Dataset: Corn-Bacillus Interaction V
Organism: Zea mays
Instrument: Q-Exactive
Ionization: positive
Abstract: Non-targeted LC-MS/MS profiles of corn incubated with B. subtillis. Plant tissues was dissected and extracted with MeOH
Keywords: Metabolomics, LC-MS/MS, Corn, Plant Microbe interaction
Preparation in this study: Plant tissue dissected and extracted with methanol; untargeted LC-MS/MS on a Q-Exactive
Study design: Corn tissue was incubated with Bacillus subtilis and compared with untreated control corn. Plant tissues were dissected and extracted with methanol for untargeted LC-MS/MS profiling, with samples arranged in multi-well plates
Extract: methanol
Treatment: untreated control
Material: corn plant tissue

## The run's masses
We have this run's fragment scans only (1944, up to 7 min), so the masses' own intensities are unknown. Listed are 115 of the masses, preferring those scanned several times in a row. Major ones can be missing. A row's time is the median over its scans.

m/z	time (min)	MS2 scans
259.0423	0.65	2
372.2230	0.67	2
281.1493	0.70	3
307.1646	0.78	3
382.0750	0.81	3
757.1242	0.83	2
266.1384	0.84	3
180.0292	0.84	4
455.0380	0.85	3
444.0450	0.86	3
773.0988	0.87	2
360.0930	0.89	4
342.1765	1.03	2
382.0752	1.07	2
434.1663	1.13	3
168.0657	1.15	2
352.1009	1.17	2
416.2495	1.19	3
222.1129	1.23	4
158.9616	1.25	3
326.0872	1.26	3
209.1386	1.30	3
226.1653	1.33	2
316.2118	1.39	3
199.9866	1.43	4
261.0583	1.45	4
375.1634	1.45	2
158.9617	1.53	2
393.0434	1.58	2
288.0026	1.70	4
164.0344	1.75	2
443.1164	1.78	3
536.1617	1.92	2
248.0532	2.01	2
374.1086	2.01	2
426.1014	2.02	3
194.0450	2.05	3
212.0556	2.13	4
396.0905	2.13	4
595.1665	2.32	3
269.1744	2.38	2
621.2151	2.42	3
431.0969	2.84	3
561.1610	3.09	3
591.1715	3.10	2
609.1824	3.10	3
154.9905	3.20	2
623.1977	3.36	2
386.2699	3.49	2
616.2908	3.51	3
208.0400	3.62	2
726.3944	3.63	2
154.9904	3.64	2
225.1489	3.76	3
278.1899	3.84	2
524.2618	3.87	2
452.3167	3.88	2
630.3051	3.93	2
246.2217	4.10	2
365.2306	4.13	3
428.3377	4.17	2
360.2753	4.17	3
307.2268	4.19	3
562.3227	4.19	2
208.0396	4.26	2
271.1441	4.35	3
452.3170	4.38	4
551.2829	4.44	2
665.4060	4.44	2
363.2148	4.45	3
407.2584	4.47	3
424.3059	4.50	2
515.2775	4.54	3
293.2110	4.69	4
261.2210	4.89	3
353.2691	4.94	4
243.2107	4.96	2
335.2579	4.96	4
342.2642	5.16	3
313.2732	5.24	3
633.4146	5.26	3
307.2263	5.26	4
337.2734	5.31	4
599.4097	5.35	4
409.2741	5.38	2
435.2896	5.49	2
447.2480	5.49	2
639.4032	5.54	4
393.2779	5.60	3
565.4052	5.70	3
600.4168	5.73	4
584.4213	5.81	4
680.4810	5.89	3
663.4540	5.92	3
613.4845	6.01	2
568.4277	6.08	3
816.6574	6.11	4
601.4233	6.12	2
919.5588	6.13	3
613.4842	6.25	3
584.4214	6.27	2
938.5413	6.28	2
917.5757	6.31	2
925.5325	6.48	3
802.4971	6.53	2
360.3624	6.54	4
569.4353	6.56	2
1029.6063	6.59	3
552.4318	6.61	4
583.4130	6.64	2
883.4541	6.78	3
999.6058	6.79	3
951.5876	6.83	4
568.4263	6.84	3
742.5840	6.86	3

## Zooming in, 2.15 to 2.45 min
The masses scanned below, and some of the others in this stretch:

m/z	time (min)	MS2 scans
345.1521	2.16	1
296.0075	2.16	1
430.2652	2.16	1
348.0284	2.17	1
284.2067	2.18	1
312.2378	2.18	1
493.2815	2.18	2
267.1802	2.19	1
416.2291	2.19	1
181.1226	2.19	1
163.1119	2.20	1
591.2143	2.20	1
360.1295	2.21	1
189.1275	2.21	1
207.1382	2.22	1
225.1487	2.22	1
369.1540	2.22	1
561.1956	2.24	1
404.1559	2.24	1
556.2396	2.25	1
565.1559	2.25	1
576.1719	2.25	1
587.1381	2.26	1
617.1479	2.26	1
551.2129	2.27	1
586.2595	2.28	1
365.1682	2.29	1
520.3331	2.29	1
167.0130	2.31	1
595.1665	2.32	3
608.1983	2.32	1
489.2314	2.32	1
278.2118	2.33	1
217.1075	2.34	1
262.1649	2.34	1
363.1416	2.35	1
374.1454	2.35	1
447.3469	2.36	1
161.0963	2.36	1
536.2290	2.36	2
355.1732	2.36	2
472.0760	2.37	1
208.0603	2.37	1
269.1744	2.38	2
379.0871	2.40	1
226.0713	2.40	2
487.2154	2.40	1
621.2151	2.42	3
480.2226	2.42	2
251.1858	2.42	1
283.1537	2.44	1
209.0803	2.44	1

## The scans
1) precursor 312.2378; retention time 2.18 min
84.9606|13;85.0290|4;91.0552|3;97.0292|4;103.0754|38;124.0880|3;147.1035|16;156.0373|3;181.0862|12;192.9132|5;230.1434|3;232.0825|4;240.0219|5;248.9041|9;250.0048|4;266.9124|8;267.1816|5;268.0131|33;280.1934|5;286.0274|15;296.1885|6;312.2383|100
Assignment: Tentative composition C14H34NO6+. The call may need more than this one scan.

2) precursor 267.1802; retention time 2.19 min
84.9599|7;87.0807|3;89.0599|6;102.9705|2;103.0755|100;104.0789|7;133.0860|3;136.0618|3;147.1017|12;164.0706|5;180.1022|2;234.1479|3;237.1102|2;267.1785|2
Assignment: Tentatively 2,5,8,11,14,17-Hexaoxaoctadecane, COCCOCCOCCOCCOCCOC (C12H26O6, [M+H]+). (p = 0.60). Likely class: Organooxygen compounds.
Peak formulas, by exact mass:
89.0599 C4H9O2+
103.0755 C5H11O2+
147.1017 C7H15O3+
267.1785 C12H27O6+ (precursor)
Chance of each structure for C12H26O6 [M+H]+:
2,5,8,11,14,17-Hexaoxaoctadecane, COCCOCCOCCOCCOCCOC (60%)
not listed (40%)

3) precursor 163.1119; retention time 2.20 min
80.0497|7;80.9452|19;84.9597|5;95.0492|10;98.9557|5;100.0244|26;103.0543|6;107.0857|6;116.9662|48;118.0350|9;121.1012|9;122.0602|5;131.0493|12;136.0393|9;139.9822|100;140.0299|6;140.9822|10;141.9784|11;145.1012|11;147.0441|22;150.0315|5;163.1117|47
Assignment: Tentative composition C11H15O+. Much of the strong signal is not assigned to this ion.

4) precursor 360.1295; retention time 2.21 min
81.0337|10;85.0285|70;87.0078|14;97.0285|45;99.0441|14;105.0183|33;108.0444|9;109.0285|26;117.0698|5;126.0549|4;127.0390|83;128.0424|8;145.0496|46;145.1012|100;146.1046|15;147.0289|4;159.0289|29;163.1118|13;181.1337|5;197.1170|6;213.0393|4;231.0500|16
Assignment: [M+NH4]+ of C15H18O9; probably O=C(O)CC(=O)OCC1OC(Oc2ccccc2)C(O)C(O)C1O or a near isomer. (p = 0.71).
Peak formulas, by exact mass:
81.0337 C5H5O+
85.0285 C4H5O2+
87.0078 C3H3O3+
97.0285 C5H5O2+
99.0441 C5H7O2+
105.0183 C3H5O4+
109.0285 C6H5O2+
117.0698 C9H9+
127.0390 C6H7O3+
145.0496 C6H9O4+
145.1012 C11H13+
147.0289 C5H7O5+
159.0289 C6H7O5+
163.1118 C11H15O+
197.1170 C11H17O3+
231.0500 C9H11O7+

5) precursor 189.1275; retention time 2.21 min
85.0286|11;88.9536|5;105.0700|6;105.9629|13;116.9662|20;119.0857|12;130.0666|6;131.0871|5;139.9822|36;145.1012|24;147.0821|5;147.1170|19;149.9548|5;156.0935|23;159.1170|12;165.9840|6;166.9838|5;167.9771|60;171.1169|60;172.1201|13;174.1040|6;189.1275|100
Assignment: Tentative composition C13H17O+. (p = 0.77).
Peak formulas, by exact mass:
105.0700 C8H9+ (C5H8O lost)
119.0857 C9H11+ (C4H6O lost)
145.1012 C11H13+ (C2H4O lost)
147.1170 C11H15+ (C2H2O lost)
156.0935 C12H12+•
159.1170 C12H15+ (CH2O lost)
171.1169 C13H15+ (H2O lost)
174.1040 C12H14O+•
189.1275 C13H17O+ (precursor)

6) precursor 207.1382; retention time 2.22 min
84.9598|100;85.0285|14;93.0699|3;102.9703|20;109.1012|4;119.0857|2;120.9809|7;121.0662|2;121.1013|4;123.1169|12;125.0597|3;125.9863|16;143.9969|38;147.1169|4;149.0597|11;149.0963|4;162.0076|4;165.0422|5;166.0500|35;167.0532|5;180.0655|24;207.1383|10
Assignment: Ion formula C13H19O2+; adduct and structure open. Another ion of the same compound would help confirm this. Much of the strong signal is not assigned to this ion.

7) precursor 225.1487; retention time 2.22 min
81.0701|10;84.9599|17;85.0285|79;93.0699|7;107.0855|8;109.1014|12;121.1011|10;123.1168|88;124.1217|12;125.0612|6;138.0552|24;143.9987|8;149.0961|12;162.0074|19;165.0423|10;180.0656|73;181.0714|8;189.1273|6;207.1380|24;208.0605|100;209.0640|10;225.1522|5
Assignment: Ion C13H21O3+, likely [M+H]+ of C13H20O3; structure open. Much of the strong signal is not assigned to this ion.

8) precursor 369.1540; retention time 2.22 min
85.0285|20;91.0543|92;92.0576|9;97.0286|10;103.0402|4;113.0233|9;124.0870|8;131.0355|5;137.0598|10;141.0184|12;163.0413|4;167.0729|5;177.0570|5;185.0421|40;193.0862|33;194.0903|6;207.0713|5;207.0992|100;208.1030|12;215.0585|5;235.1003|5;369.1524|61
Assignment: Ion C16H26NaO8+, likely [M+Na]+ of C16H26O8; structure open. (p = 0.71).
Peak formulas, by exact mass:
85.0285 C4H5O2+
91.0543 C7H7+
97.0286 C5H5O2+
113.0233 C5H5O3+
137.0598 C8H9O2+
141.0184 C6H5O4+
185.0421 C6H10NaO5+
193.0862 C11H13O3+
207.0992 C10H16NaO3+
369.1524 C16H26NaO8+ (precursor)

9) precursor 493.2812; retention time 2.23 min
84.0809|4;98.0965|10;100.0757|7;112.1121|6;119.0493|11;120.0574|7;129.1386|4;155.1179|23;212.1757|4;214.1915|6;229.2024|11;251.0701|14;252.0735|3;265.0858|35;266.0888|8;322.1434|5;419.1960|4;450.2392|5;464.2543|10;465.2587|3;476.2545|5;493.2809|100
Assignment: [M+H]+ of C28H36N4O4; a weak lead is O=C1C2c3cc(ccc3OC2c2ccc(O)cc2)C2CC(O)=NCCCN1CCCCNCCCN2 or something close to it. (p = 0.52). Likely class: 2-arylbenzofuran flavonoids.
Peak formulas, by exact mass:
84.0809 C5H10N+
98.0965 C6H12N+
100.0757 C5H10NO+
112.1121 C7H14N+
119.0493 C8H7O+
120.0574 C8H8O+•
129.1386 C7H17N2+
155.1179 C8H15N2O+
212.1757 C11H22N3O+
214.1915 C11H24N3O+
229.2024 C11H25N4O+
251.0701 C16H11O3+
265.0858 C17H13O3+
322.1434 C20H20NO3+
419.1960 C25H27N2O4+ (C3H10N2 lost)
450.2392 C26H32N3O4+ (C2H5N lost)
464.2543 C27H34N3O4+ (CH3N lost)
476.2545 C28H34N3O4+ (NH3 lost)
493.2809 C28H37N4O4+ (precursor)
Chance of each structure for C28H36N4O4 [M+H]+:
O=C1C2c3cc(ccc3OC2c2ccc(O)cc2)C2CC(O)=NCCCN1CCCCNCCCN2 (35%)
O=C1CC2NCCCNCCCCN(CCCN1)C(=O)C=Cc1ccc(O)c(c1)Oc1ccc2cc1 (12%)
O=C1CC2NCCCNCCCCN(CCCN1)C(=O)C1c3c(cccc32)OC1c1ccc(O)cc1 (11%)
O=C1CC2NCCCCNCCCN(CCCN1)C(=O)C1c3cc2ccc3OC1c1ccc(O)cc1 (6%)
not listed (36%)

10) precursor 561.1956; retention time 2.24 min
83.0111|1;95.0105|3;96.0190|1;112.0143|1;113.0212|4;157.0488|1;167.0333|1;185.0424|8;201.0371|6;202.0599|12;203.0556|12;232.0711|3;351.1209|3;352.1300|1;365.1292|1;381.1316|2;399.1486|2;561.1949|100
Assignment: [M+Na]+ of C26H34O12; a weak lead is COc1cc(C(OC2OC(CO)C(O)C(O)C2O)C(CO)Oc2ccc(C=CCO)cc2OC)ccc1O or something close to it. (p = 0.53).
Peak formulas, by exact mass:
83.0111 C2H4NaO2+
95.0105 C3H4NaO2+
113.0212 C3H6NaO3+
157.0488 C7H9O4+
167.0333 C8H7O4+
185.0424 C6H10NaO5+
201.0371 C6H10NaO6+
202.0599 C10H11NaO3+•
203.0556 C8H11O6+
232.0711 C11H13NaO4+•
351.1209 C19H20NaO5+
381.1316 C20H22NaO6+
561.1949 C26H34NaO12+ (precursor)
Chance of each structure for C26H34O12 [M+Na]+:
COc1cc(C(OC2OC(CO)C(O)C(O)C2O)C(CO)Oc2ccc(C=CCO)cc2OC)ccc1O (23%)
COc1ccc(C(OC2OC(CO)C(O)C(O)C2O)C(CO)Oc2ccc(C=CCO)cc2OC)cc1O (10%)
Citrusin A, COc1cc(C=CCO)ccc1OC(CO)C(O)c1ccc(OC2OC(CO)C(O)C(O)C2O)c(OC)c1 (6%)
COc1cc(C(O)C(COC2OC(CO)C(O)C(O)C2O)Oc2ccc(C=CCO)cc2OC)ccc1O (5%)
not listed (56%)

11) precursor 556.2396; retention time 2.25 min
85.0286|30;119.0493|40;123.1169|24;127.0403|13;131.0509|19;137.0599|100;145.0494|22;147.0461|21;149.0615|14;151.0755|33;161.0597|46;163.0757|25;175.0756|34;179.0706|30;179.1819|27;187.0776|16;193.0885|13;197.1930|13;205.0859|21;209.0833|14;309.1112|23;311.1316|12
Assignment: Comes out with scan 10, and together they fit one molecule, C26H34O12, as [M+Na]+ there and [M+NH4]+ here. The ion is then C26H38NO12+.
Peak formulas, by exact mass:
85.0286 C4H5O2+
119.0493 C8H7O+
123.1169 C9H15+
137.0599 C8H9O2+
145.0494 C6H9O4+
151.0755 C9H11O2+
161.0597 C10H9O2+
163.0757 C10H11O2+
175.0756 C11H11O2+
179.0706 C10H11O3+
193.0885 C14H11N+•
205.0859 C12H13O3+
209.0833 C14H11NO+•

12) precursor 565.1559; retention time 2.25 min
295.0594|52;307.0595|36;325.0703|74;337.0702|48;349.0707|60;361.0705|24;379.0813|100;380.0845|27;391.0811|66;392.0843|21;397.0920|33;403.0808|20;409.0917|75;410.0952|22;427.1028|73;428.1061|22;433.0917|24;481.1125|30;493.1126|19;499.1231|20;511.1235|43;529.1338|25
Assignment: Ion formula C26H29O14+; adduct and structure open. (p = 1.00). Likely class: Flavonoids.
Peak formulas, by exact mass:
295.0594 C17H11O5+
307.0595 C18H11O5+
325.0703 C18H13O6+
337.0702 C19H13O6+
397.0920 C21H17O8+
403.0808 C23H15O7+
427.1028 C22H19O9+
433.0917 C24H17O8+
481.1125 C25H21O10+
493.1126 C26H21O10+
499.1231 C25H23O11+
511.1235 C26H23O11+ (3 H2O lost)
529.1338 C26H25O12+ (2 H2O lost)

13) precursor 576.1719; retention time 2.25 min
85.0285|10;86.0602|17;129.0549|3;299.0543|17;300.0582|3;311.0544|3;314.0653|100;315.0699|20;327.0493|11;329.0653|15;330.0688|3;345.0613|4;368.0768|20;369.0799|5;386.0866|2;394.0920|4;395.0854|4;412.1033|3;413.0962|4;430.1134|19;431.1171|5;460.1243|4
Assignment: Tentative composition C27H30NO13+. This scan alone may not settle the call. (p = 0.64).
Peak formulas, by exact mass:
85.0285 C4H5O2+
86.0602 C4H8NO+
299.0543 C16H11O6+
314.0653 C16H12NO6+
327.0493 C17H11O7+
329.0653 C17H13O7+
345.0613 C17H13O8+
368.0768 C19H14NO7+
394.0920 C21H16NO7+
430.1134 C21H20NO9+
460.1243 C22H22NO10+

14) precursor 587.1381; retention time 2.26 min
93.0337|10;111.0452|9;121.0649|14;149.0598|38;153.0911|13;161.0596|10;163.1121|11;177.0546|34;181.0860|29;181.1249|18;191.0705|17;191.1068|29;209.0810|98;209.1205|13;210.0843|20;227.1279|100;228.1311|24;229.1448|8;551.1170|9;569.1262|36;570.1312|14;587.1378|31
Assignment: Ion C26H28NaO14+, likely [M+Na]+ of C26H28O14; structure open. (p = 0.74).
Peak formulas, by exact mass:
93.0337 C6H5O+
121.0649 C8H9O+
149.0598 C9H9O2+
153.0911 C9H13O2+
161.0596 C10H9O2+
163.1121 C11H15O+
177.0546 C10H9O3+
181.0860 C10H13O3+
191.0705 C11H11O3+
191.1068 C12H15O2+
209.0810 C11H13O4+
227.1279 C12H19O4+
229.1448 C12H21O4+
569.1262 C26H26NaO13+ (H2O lost)
587.1378 C26H28NaO14+ (precursor)

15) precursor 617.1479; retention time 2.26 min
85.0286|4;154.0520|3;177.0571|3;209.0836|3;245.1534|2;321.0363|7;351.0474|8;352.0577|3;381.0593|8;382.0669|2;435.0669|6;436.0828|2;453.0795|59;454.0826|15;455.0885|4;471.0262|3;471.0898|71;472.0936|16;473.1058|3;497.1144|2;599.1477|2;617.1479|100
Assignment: [M+Na]+ of C27H30O15; probably 2''-O-rhamnosylisoorietin, CC1OC(OC2C(c3c(O)cc4oc(-c5ccc(O)c(O)c5)cc(=O)c4c3O)OC(CO)C(O)C2O)C(O)C(O)C1O or a near isomer. (p = 0.90).
Peak formulas, by exact mass:
85.0286 C4H5O2+
321.0363 C16H10NaO6+
351.0474 C17H12NaO7+
435.0669 C21H16NaO9+
453.0795 C21H18NaO10+
471.0898 C21H20NaO11+
617.1479 C27H30NaO15+ (precursor)

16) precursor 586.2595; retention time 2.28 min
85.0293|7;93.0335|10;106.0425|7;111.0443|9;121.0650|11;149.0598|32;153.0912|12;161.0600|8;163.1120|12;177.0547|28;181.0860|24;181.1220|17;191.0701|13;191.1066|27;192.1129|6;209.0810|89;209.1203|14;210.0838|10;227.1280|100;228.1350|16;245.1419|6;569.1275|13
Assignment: Small ions: 163.1120 C11H15O+, 121.0650 C8H9O+, 111.0443 C6H7O2+, 85.0293 C4H5O2+. Formula: undetermined. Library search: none.

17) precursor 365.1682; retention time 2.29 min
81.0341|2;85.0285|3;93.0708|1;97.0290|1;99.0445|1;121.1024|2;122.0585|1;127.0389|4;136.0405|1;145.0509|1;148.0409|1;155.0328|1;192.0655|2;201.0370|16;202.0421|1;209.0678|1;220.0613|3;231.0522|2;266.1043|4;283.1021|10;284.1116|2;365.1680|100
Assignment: Small ions: 99.0445 C5H7O2+, 97.0290 C5H5O2+, 85.0285 C4H5O2+, 81.0341 C5H5O+. Formula: undetermined. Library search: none.

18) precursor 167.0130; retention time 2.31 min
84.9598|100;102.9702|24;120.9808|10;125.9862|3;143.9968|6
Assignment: Reads as inorganic or metal-containing ion. (p = 0.80)

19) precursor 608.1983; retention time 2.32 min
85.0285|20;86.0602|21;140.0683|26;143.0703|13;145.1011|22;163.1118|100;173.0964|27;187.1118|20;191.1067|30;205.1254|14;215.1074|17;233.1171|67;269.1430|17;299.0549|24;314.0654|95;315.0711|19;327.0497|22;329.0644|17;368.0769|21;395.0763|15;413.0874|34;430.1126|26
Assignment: Tentative composition C28H34NO14+. This scan alone may not settle the call. (p = 0.68).
Peak formulas, by exact mass:
85.0285 C4H5O2+
86.0602 C4H8NO+
143.0703 C7H11O3+
145.1011 C11H13+
163.1118 C11H15O+
173.0964 C12H13O+
187.1118 C13H15O+
191.1067 C12H15O2+
215.1074 C14H15O2+
233.1171 C14H17O3+
299.0549 C16H11O6+
314.0654 C16H12NO6+
327.0497 C17H11O7+
329.0644 C17H13O7+
368.0769 C19H14NO7+
413.0874 C21H17O9+
430.1126 C21H20NO9+

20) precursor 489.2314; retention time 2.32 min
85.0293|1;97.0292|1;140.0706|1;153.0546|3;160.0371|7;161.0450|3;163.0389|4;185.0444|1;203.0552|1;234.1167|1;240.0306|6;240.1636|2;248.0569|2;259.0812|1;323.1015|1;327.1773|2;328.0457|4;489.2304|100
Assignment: Tentative composition C21H38NaO11+. Another ion of the same compound would help confirm this. (p = 0.58).
Peak formulas, by exact mass:
85.0293 C4H5O2+
97.0292 C5H5O2+
153.0546 C8H9O3+
161.0450 C6H9O5+
163.0389 C9H7O3+
185.0444 C8H9O5+
203.0552 C8H11O6+
259.0812 C11H15O7+
327.1773 C15H28NaO6+
489.2304 C21H38NaO11+ (precursor)

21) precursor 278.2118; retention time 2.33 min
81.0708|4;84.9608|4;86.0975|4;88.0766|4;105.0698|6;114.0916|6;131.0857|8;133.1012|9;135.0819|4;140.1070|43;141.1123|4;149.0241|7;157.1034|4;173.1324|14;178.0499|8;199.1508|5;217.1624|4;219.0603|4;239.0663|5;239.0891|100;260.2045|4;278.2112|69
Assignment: Ion C17H28NO2+, likely [M+H]+ of C17H27NO2; structure open.

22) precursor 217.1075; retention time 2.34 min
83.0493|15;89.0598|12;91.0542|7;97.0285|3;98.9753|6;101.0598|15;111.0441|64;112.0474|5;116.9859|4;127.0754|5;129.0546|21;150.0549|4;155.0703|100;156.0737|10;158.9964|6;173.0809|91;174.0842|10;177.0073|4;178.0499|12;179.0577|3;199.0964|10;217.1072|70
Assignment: Tentatively Lactone G (AA-DEG), O=C1CCCCC(=O)OCCOCCO1 (C10H16O5, [M+H]+). (p = 0.62).
Peak formulas, by exact mass:
83.0493 C5H7O+
89.0598 C4H9O2+
91.0542 C7H7+
101.0598 C5H9O2+
111.0441 C6H7O2+
127.0754 C7H11O2+ (C3H6O3 lost)
129.0546 C6H9O3+ (C4H8O2 lost)
155.0703 C8H11O3+ (C2H6O2 lost)
173.0809 C8H13O4+ (C2H4O lost)
199.0964 C10H15O4+ (H2O lost)
217.1072 C10H17O5+ (precursor)
Chance of each structure for C10H16O5 [M+H]+:
Lactone G (AA-DEG), O=C1CCCCC(=O)OCCOCCO1 (62%)
not listed (38%)

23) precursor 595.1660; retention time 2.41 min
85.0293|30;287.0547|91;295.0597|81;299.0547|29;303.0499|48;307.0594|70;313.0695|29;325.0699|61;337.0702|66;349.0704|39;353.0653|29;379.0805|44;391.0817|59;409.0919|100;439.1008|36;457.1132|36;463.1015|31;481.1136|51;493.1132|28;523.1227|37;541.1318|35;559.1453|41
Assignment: Elutes with scan 15, and the two masses fit one molecule, C27H30O15, as [M+Na]+ there and [M+H]+ here. That would make the ion C27H31O15+.
Peak formulas, by exact mass:
85.0293 C4H5O2+
287.0547 C15H11O6+
295.0597 C17H11O5+
299.0547 C16H11O6+
303.0499 C15H11O7+
307.0594 C18H11O5+
313.0695 C17H13O6+
325.0699 C18H13O6+
337.0702 C19H13O6+
353.0653 C19H13O7+
457.1132 C23H21O10+
463.1015 C25H19O9+
481.1136 C25H21O10+
493.1132 C26H21O10+
523.1227 C27H23O11+
541.1318 C27H25O12+ (3 H2O lost)
559.1453 C27H27O13+ (2 H2O lost)

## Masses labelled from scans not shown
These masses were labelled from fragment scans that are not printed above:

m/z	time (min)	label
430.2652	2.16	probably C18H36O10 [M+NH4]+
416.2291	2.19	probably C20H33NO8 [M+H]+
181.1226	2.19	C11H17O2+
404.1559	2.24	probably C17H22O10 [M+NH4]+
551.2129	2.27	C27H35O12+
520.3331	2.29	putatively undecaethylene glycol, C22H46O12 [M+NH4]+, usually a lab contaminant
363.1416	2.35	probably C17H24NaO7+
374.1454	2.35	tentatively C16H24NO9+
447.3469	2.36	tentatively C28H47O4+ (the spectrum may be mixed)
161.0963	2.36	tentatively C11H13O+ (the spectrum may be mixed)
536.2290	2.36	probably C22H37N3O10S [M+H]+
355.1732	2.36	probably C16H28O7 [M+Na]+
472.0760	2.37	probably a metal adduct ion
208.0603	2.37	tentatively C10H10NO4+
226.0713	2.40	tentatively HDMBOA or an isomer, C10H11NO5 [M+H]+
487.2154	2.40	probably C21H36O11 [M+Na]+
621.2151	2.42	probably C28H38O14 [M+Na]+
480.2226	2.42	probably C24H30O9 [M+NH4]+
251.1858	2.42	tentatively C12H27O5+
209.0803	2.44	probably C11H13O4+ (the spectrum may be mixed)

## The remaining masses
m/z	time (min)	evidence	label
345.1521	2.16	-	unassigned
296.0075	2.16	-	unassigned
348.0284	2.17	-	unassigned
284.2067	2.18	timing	probably [M+NH4]+ of the molecule that gives 267.1802 (tentatively 2,5,8,11,14,17-Hexaoxaoctadecane), usually a lab contaminant
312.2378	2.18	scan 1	tentatively C14H34NO6+
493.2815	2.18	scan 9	tentatively O=C1C2c3cc(ccc3OC2c2ccc(O)cc2)C2CC(O)=NCCCN1CCCCNCCCN2 or an isomer, C28H36N4O4 [M+H]+
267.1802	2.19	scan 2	tentatively 2,5,8,11,14,17-Hexaoxaoctadecane, C12H26O6 [M+H]+, usually a lab contaminant
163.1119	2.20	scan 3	tentatively C11H15O+ (the spectrum may be mixed)
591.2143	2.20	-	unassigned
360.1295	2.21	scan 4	likely O=C(O)CC(=O)OCC1OC(Oc2ccccc2)C(O)C(O)C1O or an isomer, C15H18O9 [M+NH4]+
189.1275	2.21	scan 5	tentatively C13H17O+
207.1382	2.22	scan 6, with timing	probably [M+H-H2O]+ of the molecule that gives 225.1487 (C13H20O3)
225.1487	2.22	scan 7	probably C13H20O3 [M+H]+ (the spectrum may be mixed)
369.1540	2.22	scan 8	probably C16H26O8 [M+Na]+
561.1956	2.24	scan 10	tentatively COc1cc(C(OC2OC(CO)C(O)C(O)C2O)C(CO)Oc2ccc(C=CCO)cc2OC)ccc1O or an isomer, C26H34O12 [M+Na]+
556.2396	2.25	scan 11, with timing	probably [M+NH4]+ of the molecule that gives 561.1956 (C26H34O12)
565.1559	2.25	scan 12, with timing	probably [M+H]+ of the molecule that gives 587.1381 (C26H28O14)
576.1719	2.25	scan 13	tentatively C27H30NO13+
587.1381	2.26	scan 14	probably C26H28O14 [M+Na]+
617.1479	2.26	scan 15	likely 2''-O-rhamnosylisoorietin or an isomer, C27H30O15 [M+Na]+
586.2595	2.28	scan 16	unassigned
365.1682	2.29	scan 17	unassigned
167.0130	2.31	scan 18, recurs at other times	probably an inorganic or metal-containing ion (perhaps background, or a peak's tail)
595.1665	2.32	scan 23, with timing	probably [M+H]+ of the molecule that gives 617.1479 (likely 2''-O-rhamnosylisoorietin or an isomer)
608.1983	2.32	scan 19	tentatively C28H34NO14+
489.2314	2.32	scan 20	tentatively C21H38NaO11+
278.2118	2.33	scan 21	probably C17H27NO2 [M+H]+
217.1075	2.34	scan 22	tentatively Lactone G (AA-DEG), C10H16O5 [M+H]+, usually a lab contaminant
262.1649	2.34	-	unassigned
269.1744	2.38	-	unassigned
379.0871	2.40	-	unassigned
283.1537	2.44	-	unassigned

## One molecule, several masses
- At 2.19 min, 2 masses probably come from one molecule, tentatively 2,5,8,11,14,17-Hexaoxaoctadecane (C12H26O6), usually a lab contaminant: 267.1802 [M+H]+ and 284.2067 [M+NH4]+.
- At 2.22 min, 2 masses probably come from one molecule, C13H20O3: 225.1487 [M+H]+ and 207.1382 [M+H-H2O]+.
- At 2.24 min, 2 masses probably come from one molecule, tentatively COc1cc(C(OC2OC(CO)C(O)C(O)C2O)C(CO)Oc2ccc(C=CCO)cc2OC)ccc1O or an isomer (C26H34O12): 561.1956 [M+Na]+ and 556.2396 [M+NH4]+.
- At 2.26 min, 2 masses probably come from one molecule, C26H28O14: 587.1381 [M+Na]+ and 565.1559 [M+H]+.
- At 2.26 min, 2 masses probably come from one molecule, likely 2''-O-rhamnosylisoorietin or an isomer (C27H30O15): 617.1479 [M+Na]+ and 595.1665 [M+H]+.